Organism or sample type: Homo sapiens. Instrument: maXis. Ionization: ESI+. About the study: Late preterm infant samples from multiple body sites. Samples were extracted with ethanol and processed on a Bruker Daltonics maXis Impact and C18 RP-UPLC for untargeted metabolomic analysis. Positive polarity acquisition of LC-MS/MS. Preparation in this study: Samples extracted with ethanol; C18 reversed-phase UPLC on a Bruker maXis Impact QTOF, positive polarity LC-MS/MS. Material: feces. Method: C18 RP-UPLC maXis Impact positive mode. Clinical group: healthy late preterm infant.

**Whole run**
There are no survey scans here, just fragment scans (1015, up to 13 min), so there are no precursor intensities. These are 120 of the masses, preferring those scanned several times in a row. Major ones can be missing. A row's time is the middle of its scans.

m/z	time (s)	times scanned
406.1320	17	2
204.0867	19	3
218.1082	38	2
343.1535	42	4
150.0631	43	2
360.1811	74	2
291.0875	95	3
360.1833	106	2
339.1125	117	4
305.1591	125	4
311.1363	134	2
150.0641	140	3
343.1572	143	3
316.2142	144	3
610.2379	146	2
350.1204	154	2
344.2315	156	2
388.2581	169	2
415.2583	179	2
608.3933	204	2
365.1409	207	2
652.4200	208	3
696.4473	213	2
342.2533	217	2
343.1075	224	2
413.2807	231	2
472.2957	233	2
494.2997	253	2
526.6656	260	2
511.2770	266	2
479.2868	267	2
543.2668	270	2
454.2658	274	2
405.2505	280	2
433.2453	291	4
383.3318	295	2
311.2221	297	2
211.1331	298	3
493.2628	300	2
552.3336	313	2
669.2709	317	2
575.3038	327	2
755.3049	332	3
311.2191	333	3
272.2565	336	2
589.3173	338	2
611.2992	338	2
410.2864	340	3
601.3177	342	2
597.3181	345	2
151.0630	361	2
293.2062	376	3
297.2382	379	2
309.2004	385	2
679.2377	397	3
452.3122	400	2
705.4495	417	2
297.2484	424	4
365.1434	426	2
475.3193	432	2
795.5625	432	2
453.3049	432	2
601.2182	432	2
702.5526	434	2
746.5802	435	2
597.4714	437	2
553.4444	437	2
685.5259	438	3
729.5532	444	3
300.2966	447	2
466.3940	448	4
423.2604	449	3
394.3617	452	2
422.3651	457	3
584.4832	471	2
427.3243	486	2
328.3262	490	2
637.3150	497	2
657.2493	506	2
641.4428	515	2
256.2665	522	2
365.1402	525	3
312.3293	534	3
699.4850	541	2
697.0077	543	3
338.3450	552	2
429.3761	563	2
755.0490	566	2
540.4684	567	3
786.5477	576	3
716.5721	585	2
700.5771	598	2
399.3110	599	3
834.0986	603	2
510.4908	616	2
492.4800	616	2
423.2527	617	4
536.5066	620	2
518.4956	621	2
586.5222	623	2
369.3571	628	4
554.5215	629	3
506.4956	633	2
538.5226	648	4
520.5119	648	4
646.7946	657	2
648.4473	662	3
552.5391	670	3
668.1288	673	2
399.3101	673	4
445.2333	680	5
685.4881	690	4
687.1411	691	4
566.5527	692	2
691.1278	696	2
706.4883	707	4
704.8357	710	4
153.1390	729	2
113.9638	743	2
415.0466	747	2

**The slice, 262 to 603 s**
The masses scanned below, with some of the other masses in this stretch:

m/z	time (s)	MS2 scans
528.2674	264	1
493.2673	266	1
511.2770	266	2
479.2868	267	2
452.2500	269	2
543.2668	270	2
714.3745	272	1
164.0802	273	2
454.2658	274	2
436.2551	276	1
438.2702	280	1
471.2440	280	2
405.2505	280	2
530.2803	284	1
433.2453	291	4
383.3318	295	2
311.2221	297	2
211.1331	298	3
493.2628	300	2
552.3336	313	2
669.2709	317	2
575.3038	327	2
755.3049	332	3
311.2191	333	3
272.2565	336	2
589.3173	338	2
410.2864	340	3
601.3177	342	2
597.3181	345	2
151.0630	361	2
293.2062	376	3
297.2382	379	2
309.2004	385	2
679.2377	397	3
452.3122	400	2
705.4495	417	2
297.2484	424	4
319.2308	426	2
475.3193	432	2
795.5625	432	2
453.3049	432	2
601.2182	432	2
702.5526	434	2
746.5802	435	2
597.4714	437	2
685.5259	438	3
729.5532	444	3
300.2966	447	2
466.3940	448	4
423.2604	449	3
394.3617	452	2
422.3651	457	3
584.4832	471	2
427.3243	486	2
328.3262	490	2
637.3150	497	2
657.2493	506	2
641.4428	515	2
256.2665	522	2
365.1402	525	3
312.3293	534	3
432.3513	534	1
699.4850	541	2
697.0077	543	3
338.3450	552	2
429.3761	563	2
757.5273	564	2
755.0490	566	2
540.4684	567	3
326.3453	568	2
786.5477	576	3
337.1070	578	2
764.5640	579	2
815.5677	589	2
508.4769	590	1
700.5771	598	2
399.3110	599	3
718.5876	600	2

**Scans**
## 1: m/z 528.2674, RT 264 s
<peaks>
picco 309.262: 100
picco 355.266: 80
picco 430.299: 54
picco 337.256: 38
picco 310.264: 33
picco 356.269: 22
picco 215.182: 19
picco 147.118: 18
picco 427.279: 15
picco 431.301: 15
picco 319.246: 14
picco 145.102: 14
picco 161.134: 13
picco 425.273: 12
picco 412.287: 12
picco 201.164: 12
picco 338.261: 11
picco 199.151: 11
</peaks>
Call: Likely formula C26H41NO8S ([M+H]+, ion C26H42NO8S+). (p = 0.80).
Ranked candidates for C26H41NO8S [M+H]+: CC(CCC(=O)NCC(=O)O)C1CCC2C3CCC4CC(OS(=O)(=O)O)CCC4(C)C3CC(=O)C12C (in silico), p=0.12; not listed, p=0.88
Annotated peaks: 145.102 C11H13+; 147.118 C11H15+; 161.134 C12H17+; 201.164 C15H21+; 412.287 C23H42NO3S+ (C3O5 lost); 425.273 C24H41O4S+ (C2HNO4 lost); 430.299 C26H40NO4+ (H2O4S lost)

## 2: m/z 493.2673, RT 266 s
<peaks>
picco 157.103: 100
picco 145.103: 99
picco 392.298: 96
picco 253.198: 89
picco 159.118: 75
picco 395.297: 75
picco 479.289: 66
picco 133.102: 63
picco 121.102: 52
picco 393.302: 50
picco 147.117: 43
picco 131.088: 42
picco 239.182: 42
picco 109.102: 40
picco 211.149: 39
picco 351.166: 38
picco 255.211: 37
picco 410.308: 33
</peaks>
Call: Ion formula probably C24H37N4O7+. This spectrum alone may not be enough to confirm it. (p = 0.53).
Annotated peaks: 109.102 C8H13+; 121.102 C9H13+; 133.102 C10H13+; 145.103 C11H13+; 147.117 C11H15+; 157.103 C12H13+; 159.118 C12H15+; 211.149 C16H19+; 239.182 C18H23+; 253.198 C19H25+; 351.166 C16H23N4O5+ (C8H14O2 lost)

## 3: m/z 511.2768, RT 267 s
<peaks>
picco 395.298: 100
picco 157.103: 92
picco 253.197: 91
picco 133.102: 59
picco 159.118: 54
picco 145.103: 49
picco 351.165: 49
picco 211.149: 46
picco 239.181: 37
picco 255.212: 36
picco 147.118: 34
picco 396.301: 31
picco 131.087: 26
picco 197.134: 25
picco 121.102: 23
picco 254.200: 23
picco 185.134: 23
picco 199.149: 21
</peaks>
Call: Ion formula probably C27H43O7S+. This scan alone may not settle the call. (p = 0.67).
Annotated peaks: 121.102 C9H13+; 131.087 C10H11+; 133.102 C10H13+; 145.103 C11H13+; 147.118 C11H15+; 157.103 C12H13+; 159.118 C12H15+; 185.134 C14H17+; 197.134 C15H17+; 199.149 C15H19+; 211.149 C16H19+; 255.212 C19H27+; 351.165 C19H27O4S+ (C8H16O3 lost); 395.298 C24H43O2S+ (C3O5 lost)

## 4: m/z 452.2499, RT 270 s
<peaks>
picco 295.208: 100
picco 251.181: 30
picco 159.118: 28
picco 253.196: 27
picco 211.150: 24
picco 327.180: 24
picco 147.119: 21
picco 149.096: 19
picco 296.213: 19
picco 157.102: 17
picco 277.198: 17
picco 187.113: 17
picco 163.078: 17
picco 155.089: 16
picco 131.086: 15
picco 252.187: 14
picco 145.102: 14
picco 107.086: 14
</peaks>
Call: Ion formula probably C24H38NO5S+. (p = 0.75).
Annotated peaks: 107.086 C8H11+; 131.086 C10H11+; 145.102 C11H13+; 147.119 C11H15+; 149.096 C10H13O+; 155.089 C9H15S+; 157.102 C12H13+; 159.118 C12H15+; 163.078 C10H11O2+; 187.113 C13H15O+; 211.150 C16H19+; 251.181 C19H23+; 253.196 C19H25+ (C5H13NO5S lost); 327.180 C21H27OS+

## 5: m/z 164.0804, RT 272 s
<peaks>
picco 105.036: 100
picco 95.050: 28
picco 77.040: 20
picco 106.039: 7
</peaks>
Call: Ion formula probably C10H11O2+. What was isolated is the M+1 isotope of that ion. (p = 0.79)

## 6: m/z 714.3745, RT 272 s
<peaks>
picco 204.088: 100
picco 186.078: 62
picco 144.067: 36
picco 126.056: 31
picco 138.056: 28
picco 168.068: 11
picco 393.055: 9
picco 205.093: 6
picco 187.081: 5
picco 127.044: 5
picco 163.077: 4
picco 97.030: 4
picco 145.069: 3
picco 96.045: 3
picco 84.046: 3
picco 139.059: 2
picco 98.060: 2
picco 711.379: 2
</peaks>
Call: Likely formula C35H55NO14 ([M+H]+, ion C35H56NO14+). (p = 0.85). Class: Steroids and steroid derivatives.
Annotated peaks: 126.056 C6H8NO2+; 138.056 C7H8NO2+; 144.067 C6H10NO3+; 163.077 C10H11O2+; 168.068 C8H10NO3+; 186.078 C8H12NO4+; 204.088 C8H14NO5+

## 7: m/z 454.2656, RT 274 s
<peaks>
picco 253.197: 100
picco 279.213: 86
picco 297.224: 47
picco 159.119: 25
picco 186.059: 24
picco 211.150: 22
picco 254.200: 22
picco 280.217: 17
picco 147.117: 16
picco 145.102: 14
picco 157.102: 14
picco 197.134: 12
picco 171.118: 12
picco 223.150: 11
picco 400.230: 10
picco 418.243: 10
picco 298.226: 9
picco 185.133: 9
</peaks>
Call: Ion formula probably C24H40NO5S+. This scan alone may not settle the call. (p = 0.69).
Annotated peaks: 145.102 C11H13+; 147.117 C11H15+; 157.102 C12H13+; 159.119 C12H15+; 171.118 C13H15+; 185.133 C14H17+; 186.059 C8H12NO2S+; 197.134 C15H17+; 211.150 C16H19+; 400.230 C24H34NO2S+ (3 H2O lost); 418.243 C24H36NO3S+ (2 H2O lost)

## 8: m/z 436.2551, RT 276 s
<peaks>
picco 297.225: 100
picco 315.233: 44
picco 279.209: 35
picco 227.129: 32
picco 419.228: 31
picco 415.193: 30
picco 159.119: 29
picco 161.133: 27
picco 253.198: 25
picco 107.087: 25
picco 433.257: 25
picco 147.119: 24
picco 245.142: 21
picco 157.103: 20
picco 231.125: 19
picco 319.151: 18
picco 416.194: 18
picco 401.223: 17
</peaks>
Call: The ion is C20H38NO9+. This scan alone may not settle the call. (p = 0.93).
Annotated peaks: 107.087 C8H11+; 147.119 C11H15+; 157.103 C12H13+; 159.119 C12H15+; 161.133 C12H17+; 227.129 C12H19O4+; 231.125 C11H19O5+; 245.142 C12H21O5+ (C8H17NO4 lost); 253.198 C19H25+; 401.223 C20H33O8+ (H2O + NH3 lost); 419.228 C20H35O9+ (NH3 lost)

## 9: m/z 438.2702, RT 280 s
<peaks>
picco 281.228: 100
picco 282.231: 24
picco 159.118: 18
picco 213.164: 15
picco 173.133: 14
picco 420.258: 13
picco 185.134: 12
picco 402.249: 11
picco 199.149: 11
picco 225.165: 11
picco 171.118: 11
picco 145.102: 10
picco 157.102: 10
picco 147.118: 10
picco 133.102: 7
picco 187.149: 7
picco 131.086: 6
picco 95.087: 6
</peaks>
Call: Likely formula C24H39NO4S ([M+H]+, ion C24H40NO4S+). (p = 0.73). Class: Steroids and steroid derivatives. This scan alone may not settle the call.
Annotated peaks: 95.087 C7H11+; 131.086 C10H11+; 133.102 C10H13+; 145.102 C11H13+; 147.118 C11H15+; 157.102 C12H13+; 159.118 C12H15+; 171.118 C13H15+; 173.133 C13H17+; 185.134 C14H17+; 187.149 C14H19+; 199.149 C15H19+; 213.164 C16H21+; 225.165 C17H21+; 402.249 C24H36NO2S+ (2 H2O lost); 420.258 C24H38NO3S+ (H2O lost)

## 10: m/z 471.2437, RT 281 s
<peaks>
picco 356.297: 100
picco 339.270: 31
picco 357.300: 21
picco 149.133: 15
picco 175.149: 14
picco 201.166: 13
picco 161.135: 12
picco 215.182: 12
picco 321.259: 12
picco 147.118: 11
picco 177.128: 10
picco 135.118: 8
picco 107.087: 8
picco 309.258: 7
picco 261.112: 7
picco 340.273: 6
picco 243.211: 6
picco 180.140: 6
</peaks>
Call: Ion formula probably C24H39O7S+.

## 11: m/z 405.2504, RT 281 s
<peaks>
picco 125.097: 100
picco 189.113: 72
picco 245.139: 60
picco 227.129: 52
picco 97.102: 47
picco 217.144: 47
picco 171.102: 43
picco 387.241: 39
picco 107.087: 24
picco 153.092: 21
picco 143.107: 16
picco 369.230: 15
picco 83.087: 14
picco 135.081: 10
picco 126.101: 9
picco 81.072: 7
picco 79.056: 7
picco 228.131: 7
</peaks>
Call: Ion formula probably C20H37O8+.
Annotated peaks: 79.056 C6H7+; 81.072 C6H9+; 83.087 C6H11+; 97.102 C7H13+; 107.087 C8H11+; 125.097 C8H13O+; 135.081 C9H11O+; 143.107 C8H15O2+; 153.092 C9H13O2+; 171.102 C9H15O3+; 189.113 C9H17O4+; 217.144 C11H21O4+ (C9H16O4 lost); 227.129 C12H19O4+ (C8H18O4 lost); 245.139 C12H21O5+ (C8H16O3 lost); 369.230 C20H33O6+ (2 H2O lost); 387.241 C20H35O7+ (H2O lost)

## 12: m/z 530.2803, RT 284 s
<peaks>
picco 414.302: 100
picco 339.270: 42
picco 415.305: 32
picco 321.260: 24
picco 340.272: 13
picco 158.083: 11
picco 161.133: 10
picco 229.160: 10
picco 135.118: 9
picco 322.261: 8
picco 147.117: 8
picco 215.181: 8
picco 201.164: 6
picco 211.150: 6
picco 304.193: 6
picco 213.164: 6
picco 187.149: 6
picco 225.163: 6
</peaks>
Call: [M+H]+ of C26H43NO8S; best candidate, uncertain: glycodeoxycholic acid 3-sulfate, CC(CCC(=O)NCC(=O)O)C1CCC2C3CCC4CC(OS(=O)(=O)O)CCC4(C)C3CC(O)C12C. (p = 0.56). Class: Steroids and steroid derivatives.
Ranked candidates for C26H43NO8S [M+H]+: glycodeoxycholic acid 3-sulfate, CC(CCC(=O)NCC(=O)O)C1CCC2C3CCC4CC(OS(=O)(=O)O)CCC4(C)C3CC(O)C12C, p=0.56; CC(CCC(=O)NCC(=O)O)C1CCC2C3C(O)CC4CC(OS(=O)(=O)O)CCC4(C)C3CCC12C, p=0.09; glycochenodeoxycholic acid 7-sulfate, CC(CCC(=O)NCC(=O)O)C1CCC2C3C(OS(=O)(=O)O)CC4CC(O)CCC4(C)C3CCC12C, p=0.05; not listed, p=0.30
Annotated peaks: 135.118 C10H15+; 147.117 C11H15+; 158.083 C7H12NO3+; 161.133 C12H17+; 187.149 C14H19+; 201.164 C15H21+; 211.150 C16H19+; 213.164 C16H21+; 215.181 C16H23+; 225.163 C17H21+; 229.160 C16H21O+; 414.302 C23H44NO3S+ (C3O5 lost)

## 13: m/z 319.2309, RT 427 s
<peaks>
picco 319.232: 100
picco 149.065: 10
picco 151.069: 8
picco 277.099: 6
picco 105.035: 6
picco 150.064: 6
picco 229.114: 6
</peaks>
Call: Ion formula probably C20H31O3+. This scan alone may not settle the call.

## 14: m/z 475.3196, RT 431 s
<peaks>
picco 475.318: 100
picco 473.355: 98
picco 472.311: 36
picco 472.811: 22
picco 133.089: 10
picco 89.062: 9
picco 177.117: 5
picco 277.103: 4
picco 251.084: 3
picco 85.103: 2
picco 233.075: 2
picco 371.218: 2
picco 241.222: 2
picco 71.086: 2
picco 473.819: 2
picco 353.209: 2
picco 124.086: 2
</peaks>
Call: Ion formula probably C27H43N2O5+. This spectrum alone may not be enough to confirm it. Much of the strong signal is not assigned to this ion.

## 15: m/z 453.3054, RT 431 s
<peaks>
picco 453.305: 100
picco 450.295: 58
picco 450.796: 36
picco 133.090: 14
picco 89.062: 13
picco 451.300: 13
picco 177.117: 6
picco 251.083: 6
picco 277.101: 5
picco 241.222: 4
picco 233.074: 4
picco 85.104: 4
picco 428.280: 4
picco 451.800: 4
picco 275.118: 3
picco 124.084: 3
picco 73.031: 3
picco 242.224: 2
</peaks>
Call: Ion formula probably C22H45O9+. This spectrum alone may not be enough to confirm it. Much of the strong signal is not assigned to this ion.

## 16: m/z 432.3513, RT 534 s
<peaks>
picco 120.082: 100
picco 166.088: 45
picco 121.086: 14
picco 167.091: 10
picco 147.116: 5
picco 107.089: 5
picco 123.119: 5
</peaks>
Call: Likely N-Stearoyl phenylalanine, CCCCCCCCCCCCCCCCCC(=O)NC(Cc1ccccc1)C(=O)O or a close isomer (C27H45NO3, [M+H]+). (p = 0.80). Class: Carboxylic acids and derivatives.
Annotated peaks: 120.082 C8H10N+; 123.119 C9H15+; 147.116 C11H15+; 166.088 C9H12NO2+

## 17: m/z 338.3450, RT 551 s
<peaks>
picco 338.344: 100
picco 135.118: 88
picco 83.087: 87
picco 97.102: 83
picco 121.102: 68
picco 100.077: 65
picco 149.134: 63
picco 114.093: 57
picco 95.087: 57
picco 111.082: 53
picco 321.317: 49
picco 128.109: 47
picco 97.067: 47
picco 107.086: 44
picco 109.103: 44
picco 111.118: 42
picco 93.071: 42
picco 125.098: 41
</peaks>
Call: Tentatively the lipid FA 22:1 amide (C22H43NO, [M+H]+). (p = 0.98).
Annotated peaks: 83.087 C6H11+; 93.071 C7H9+; 95.087 C7H11+; 97.067 C6H9O+; 97.102 C7H13+; 100.077 C5H10NO+; 107.086 C8H11+; 109.103 C8H13+; 111.082 C7H11O+; 111.118 C8H15+; 114.093 C6H12NO+; 121.102 C9H13+; 125.098 C8H13O+; 128.109 C7H14NO+; 135.118 C10H15+; 149.134 C11H17+; 321.317 C22H41O+ (NH3 lost); 338.344 C22H44NO+ precursor

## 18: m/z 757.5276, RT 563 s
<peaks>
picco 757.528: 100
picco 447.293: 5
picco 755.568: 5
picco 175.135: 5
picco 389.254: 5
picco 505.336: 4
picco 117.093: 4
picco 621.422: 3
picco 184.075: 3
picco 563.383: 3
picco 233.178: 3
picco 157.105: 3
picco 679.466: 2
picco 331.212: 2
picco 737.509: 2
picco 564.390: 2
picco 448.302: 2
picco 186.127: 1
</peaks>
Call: Ion formula probably C42H75N2NaO6P+. This ion alone may not settle the call. (p = 0.85).
Annotated peaks: 117.093 C6H13O2+; 757.528 C42H75N2NaO6P+ precursor

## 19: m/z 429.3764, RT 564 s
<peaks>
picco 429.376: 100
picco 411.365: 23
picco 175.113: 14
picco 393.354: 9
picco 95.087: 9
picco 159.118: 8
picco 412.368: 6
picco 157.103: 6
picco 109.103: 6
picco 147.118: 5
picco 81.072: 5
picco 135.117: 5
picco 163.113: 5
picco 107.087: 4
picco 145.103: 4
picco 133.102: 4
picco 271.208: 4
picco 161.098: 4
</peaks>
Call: [M+H]+ of C29H48O2; a weak lead is CCC(CCC(C)C1CCC2C3C(=O)C=C4CC(O)CCC4(C)C3CCC12C)C(C)C or something close to it. (p = 0.51). Class: Steroids and steroid derivatives.
Ranked candidates for C29H48O2 [M+H]+: CCC(CCC(C)C1CCC2C3C(=O)C=C4CC(O)CCC4(C)C3CCC12C)C(C)C, p=0.35; CCC(CCC(C)C1CCC2C3C(C=O)=C4CC(O)CCC4(C)C3CCC12C)C(C)C, p=0.07; Stigmastane-3,6-dione, CCC(CCC(C)C1CCC2C3CC(=O)C4CC(=O)CCC4(C)C3CCC12C)C(C)C, p=0.05; not listed, p=0.53
Annotated peaks: 81.072 C6H9+; 95.087 C7H11+; 107.087 C8H11+; 109.103 C8H13+; 133.102 C10H13+; 135.117 C10H15+; 145.103 C11H13+; 147.118 C11H15+; 157.103 C12H13+; 159.118 C12H15+; 161.098 C11H13O+; 163.113 C11H15O+; 175.113 C12H15O+; 271.208 C19H27O+ (C10H22O lost); 393.354 C29H45+ (2 H2O lost); 411.365 C29H47O+ (H2O lost); 429.376 C29H49O2+ precursor

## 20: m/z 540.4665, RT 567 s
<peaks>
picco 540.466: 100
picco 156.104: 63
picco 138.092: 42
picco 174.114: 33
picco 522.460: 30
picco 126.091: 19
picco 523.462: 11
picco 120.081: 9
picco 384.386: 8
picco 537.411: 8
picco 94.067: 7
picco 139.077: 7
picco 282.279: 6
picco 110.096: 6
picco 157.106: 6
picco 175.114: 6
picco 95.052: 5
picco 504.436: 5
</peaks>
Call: Probably Cer 32:2;O4, C32H61NO5, as [M+H]+. This scan alone may not settle the call. (p = 0.79).
Annotated peaks: 94.067 C6H8N+; 110.096 C7H12N+; 120.081 C8H10N+; 126.091 C7H12NO+; 138.092 C8H12NO+; 139.077 C8H11O2+; 156.104 C8H14NO2+; 174.114 C8H16NO3+; 175.114 C12H15O+; 282.279 C18H36NO+; 384.386 C24H50NO2+ (C8H12O3 lost); 522.460 C32H60NO4+ (H2O lost); 540.466 C32H62NO5+ precursor

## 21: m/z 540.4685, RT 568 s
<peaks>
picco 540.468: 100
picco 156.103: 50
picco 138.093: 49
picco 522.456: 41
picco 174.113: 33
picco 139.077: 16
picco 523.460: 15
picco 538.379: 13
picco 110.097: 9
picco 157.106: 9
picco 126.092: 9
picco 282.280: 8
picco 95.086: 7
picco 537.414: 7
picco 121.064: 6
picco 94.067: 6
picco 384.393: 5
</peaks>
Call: Probably Cer 32:2;O4, C32H61NO5, as [M+H]+. This scan alone may not settle the call. (p = 0.73).
Annotated peaks: 94.067 C6H8N+; 95.086 C7H11+; 110.097 C7H12N+; 121.064 C8H9O+; 126.092 C7H12NO+; 138.093 C8H12NO+; 139.077 C8H11O2+; 156.103 C8H14NO2+; 174.113 C8H16NO3+; 282.280 C18H36NO+; 522.456 C32H60NO4+ (H2O lost); 540.468 C32H62NO5+ precursor

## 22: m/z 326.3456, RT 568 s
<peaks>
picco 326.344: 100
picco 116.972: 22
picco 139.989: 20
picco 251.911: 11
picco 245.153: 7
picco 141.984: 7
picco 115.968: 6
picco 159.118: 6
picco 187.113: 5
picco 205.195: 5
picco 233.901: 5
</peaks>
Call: Ion formula probably C21H44NO+. This scan alone may not settle the call.

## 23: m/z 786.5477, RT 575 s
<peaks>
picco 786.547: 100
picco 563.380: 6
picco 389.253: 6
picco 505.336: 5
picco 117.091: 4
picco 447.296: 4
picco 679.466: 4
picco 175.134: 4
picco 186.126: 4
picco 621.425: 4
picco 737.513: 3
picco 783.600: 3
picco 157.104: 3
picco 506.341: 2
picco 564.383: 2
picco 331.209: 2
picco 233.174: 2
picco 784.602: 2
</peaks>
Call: Ion formula probably C44H78NNaO7P+. This ion alone may not settle the call. (p = 0.73).
Annotated peaks: 117.091 C6H13O2+; 175.134 C9H19O3+; 186.126 C11H17NNa+; 233.174 C12H25O4+; 786.547 C44H78NNaO7P+ precursor

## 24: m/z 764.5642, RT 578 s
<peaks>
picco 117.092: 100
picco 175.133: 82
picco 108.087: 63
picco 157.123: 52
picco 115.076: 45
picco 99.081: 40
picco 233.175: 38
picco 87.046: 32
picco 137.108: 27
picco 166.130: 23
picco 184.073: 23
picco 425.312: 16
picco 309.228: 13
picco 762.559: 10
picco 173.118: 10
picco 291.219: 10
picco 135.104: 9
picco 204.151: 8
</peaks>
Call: Probably PC O-36:6, C44H78NO7P, as [M+H]+. This scan alone may not settle the call. (p = 0.71).
Annotated peaks: 87.046 C4H7O2+; 99.081 C6H11O+; 115.076 C6H11O2+; 117.092 C6H13O2+; 135.104 C6H15O3+; 157.123 C9H17O2+; 173.118 C9H17O3+; 175.133 C9H19O3+; 184.073 C5H15NO4P+; 233.175 C12H25O4+; 425.312 C28H41O3+

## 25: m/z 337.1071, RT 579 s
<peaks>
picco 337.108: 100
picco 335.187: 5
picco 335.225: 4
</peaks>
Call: Ion formula probably C18H18NaO5+. This scan alone may not settle the call.

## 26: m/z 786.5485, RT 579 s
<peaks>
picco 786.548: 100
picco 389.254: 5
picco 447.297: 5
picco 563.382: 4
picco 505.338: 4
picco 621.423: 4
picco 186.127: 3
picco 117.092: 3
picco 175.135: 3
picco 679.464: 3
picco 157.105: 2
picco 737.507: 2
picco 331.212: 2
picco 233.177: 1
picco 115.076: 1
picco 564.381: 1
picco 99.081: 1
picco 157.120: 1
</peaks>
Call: Comes out with scan 24, and together they fit one molecule, C44H78NO7P, as [M+H]+ there and [M+Na]+ here. The ion is then C44H78NNaO7P+.

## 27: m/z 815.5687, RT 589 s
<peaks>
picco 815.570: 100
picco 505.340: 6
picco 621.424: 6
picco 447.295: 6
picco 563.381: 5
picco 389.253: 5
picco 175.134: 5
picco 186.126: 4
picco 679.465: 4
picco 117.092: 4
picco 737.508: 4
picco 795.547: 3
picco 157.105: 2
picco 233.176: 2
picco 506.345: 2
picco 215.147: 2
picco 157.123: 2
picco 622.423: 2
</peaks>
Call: Ion formula probably C46H81NaO8P+. This ion alone may not settle the call. (p = 0.54).
Annotated peaks: 117.092 C6H13O2+; 157.123 C9H17O2+; 175.134 C9H19O3+; 233.176 C12H25O4+; 505.340 C28H51NaO4P+; 563.381 C31H57NaO5P+; 737.508 C40H75NaO8P+ (C6H6 lost); 815.570 C46H81NaO8P+ precursor

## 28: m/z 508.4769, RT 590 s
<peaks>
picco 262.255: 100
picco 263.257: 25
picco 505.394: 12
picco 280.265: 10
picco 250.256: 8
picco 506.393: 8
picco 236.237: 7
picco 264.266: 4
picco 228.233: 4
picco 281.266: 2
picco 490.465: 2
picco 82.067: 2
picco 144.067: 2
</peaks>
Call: Tentatively the lipid Cer 32:2;O2 (C32H61NO3, [M+H]+). (p = 0.61).
Annotated peaks: 228.233 C14H30NO+; 236.237 C16H30N+; 250.256 C17H32N+; 262.255 C18H32N+; 280.265 C18H34NO+

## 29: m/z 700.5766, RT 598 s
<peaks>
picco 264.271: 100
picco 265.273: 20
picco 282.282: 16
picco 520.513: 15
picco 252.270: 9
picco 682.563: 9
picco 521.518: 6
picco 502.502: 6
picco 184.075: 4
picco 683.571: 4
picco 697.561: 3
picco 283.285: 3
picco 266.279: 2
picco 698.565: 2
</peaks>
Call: Tentatively the lipid HexCer 34:1;O2 (C40H77NO8, [M+H]+). (p = 0.62).
Annotated peaks: 184.075 C12H10NO+; 252.270 C17H34N+; 264.271 C18H34N+; 282.282 C18H36NO+; 502.502 C34H64NO+ (C6H14O7 lost); 520.513 C34H66NO2+ (C6H12O6 lost); 682.563 C40H76NO7+ (H2O lost)

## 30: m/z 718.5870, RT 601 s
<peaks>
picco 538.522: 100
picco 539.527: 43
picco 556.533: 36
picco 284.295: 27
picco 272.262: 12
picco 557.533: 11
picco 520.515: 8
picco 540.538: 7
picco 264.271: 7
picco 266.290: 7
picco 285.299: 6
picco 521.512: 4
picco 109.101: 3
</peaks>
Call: Tentatively the lipid HexCer 34:0;O3 (C40H79NO9, [M+H]+). (p = 0.69).
Annotated peaks: 264.271 C18H34N+; 272.262 C16H34NO2+; 284.295 C18H38NO+; 520.515 C34H66NO2+ (C6H14O7 lost); 521.512 C38H65+; 538.522 C34H68NO3+ (C6H12O6 lost); 540.538 C34H70NO3+ (C6H10O6 lost); 556.533 C34H70NO4+ (C6H10O5 lost); 557.533 C38H69O2+

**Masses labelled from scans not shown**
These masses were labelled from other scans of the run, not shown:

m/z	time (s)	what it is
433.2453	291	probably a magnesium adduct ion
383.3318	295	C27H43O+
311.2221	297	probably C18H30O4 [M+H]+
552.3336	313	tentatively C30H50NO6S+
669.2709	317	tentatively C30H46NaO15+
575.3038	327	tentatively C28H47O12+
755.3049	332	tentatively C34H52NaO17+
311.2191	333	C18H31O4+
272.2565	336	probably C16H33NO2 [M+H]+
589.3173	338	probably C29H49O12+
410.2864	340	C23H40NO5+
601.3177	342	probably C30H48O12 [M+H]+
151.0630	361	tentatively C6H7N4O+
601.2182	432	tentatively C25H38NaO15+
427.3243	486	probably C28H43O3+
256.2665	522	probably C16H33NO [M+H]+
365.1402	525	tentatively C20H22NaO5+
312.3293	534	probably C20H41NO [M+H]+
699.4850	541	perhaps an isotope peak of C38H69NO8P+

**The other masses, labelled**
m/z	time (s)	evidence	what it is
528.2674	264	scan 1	probably C26H41NO8S [M+H]+
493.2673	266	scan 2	tentatively C24H37N4O7+
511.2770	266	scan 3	tentatively C27H43O7S+
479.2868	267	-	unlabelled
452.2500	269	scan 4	tentatively C24H38NO5S+
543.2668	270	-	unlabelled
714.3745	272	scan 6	probably C35H55NO14 [M+H]+
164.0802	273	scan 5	perhaps an isotope peak of C10H11O2+
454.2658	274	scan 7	tentatively C24H40NO5S+
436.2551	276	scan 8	probably C20H38NO9+
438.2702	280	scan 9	probably C24H39NO4S [M+H]+
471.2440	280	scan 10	tentatively C24H39O7S+
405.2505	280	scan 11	tentatively C20H37O8+
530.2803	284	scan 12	tentatively glycodeoxycholic acid 3-sulfate, C26H43NO8S [M+H]+
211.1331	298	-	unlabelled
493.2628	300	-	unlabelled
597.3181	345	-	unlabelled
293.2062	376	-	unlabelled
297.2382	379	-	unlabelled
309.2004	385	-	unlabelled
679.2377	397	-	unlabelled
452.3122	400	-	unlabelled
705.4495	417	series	likely an ethoxylated polymer, in a series 44.026 Da apart in neutral mass
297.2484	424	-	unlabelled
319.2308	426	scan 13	tentatively C20H31O3+
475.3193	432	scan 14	tentatively C27H43N2O5+ (the spectrum may be mixed)
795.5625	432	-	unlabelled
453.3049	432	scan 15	tentatively C22H45O9+ (the spectrum may be mixed)
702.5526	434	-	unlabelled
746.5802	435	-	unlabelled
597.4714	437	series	likely an ethoxylated polymer, in a series 44.026 Da apart in neutral mass
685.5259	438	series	likely an ethoxylated polymer, in a series 44.026 Da apart in neutral mass
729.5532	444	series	likely an ethoxylated polymer, in a series 44.026 Da apart in neutral mass
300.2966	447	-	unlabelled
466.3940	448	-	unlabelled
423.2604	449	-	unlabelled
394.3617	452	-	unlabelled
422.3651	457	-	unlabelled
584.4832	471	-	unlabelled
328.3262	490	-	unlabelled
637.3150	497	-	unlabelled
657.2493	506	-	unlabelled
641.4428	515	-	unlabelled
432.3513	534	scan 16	likely N-Stearoyl phenylalanine or an isomer, C27H45NO3 [M+H]+
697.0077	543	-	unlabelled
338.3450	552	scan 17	tentatively FA 22:1 amide, C22H43NO [M+H]+, usually a lab contaminant
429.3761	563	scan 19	tentatively CCC(CCC(C)C1CCC2C3C(=O)C=C4CC(O)CCC4(C)C3CCC12C)C(C)C or an isomer, C29H48O2 [M+H]+
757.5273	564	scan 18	tentatively C42H75N2NaO6P+
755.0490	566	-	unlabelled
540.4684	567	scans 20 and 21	likely Cer 32:2;O4, C32H61NO5 [M+H]+
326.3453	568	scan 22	tentatively C21H44NO+
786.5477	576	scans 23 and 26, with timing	probably [M+Na]+ of the molecule that gives 764.5640 (likely PC O-36:6)
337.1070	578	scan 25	tentatively C18H18NaO5+
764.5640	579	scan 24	likely PC O-36:6, C44H78NO7P [M+H]+
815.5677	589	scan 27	tentatively C46H81NaO8P+
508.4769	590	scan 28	tentatively Cer 32:2;O2, C32H61NO3 [M+H]+
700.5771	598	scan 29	tentatively HexCer 34:1;O2, C40H77NO8 [M+H]+
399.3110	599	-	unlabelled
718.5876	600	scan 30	tentatively HexCer 34:0;O3, C40H79NO9 [M+H]+

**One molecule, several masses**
- At 579 s, 2 masses probably come from one molecule, likely PC O-36:6 (C44H78NO7P): 764.5640 [M+H]+ and 786.5477 [M+Na]+.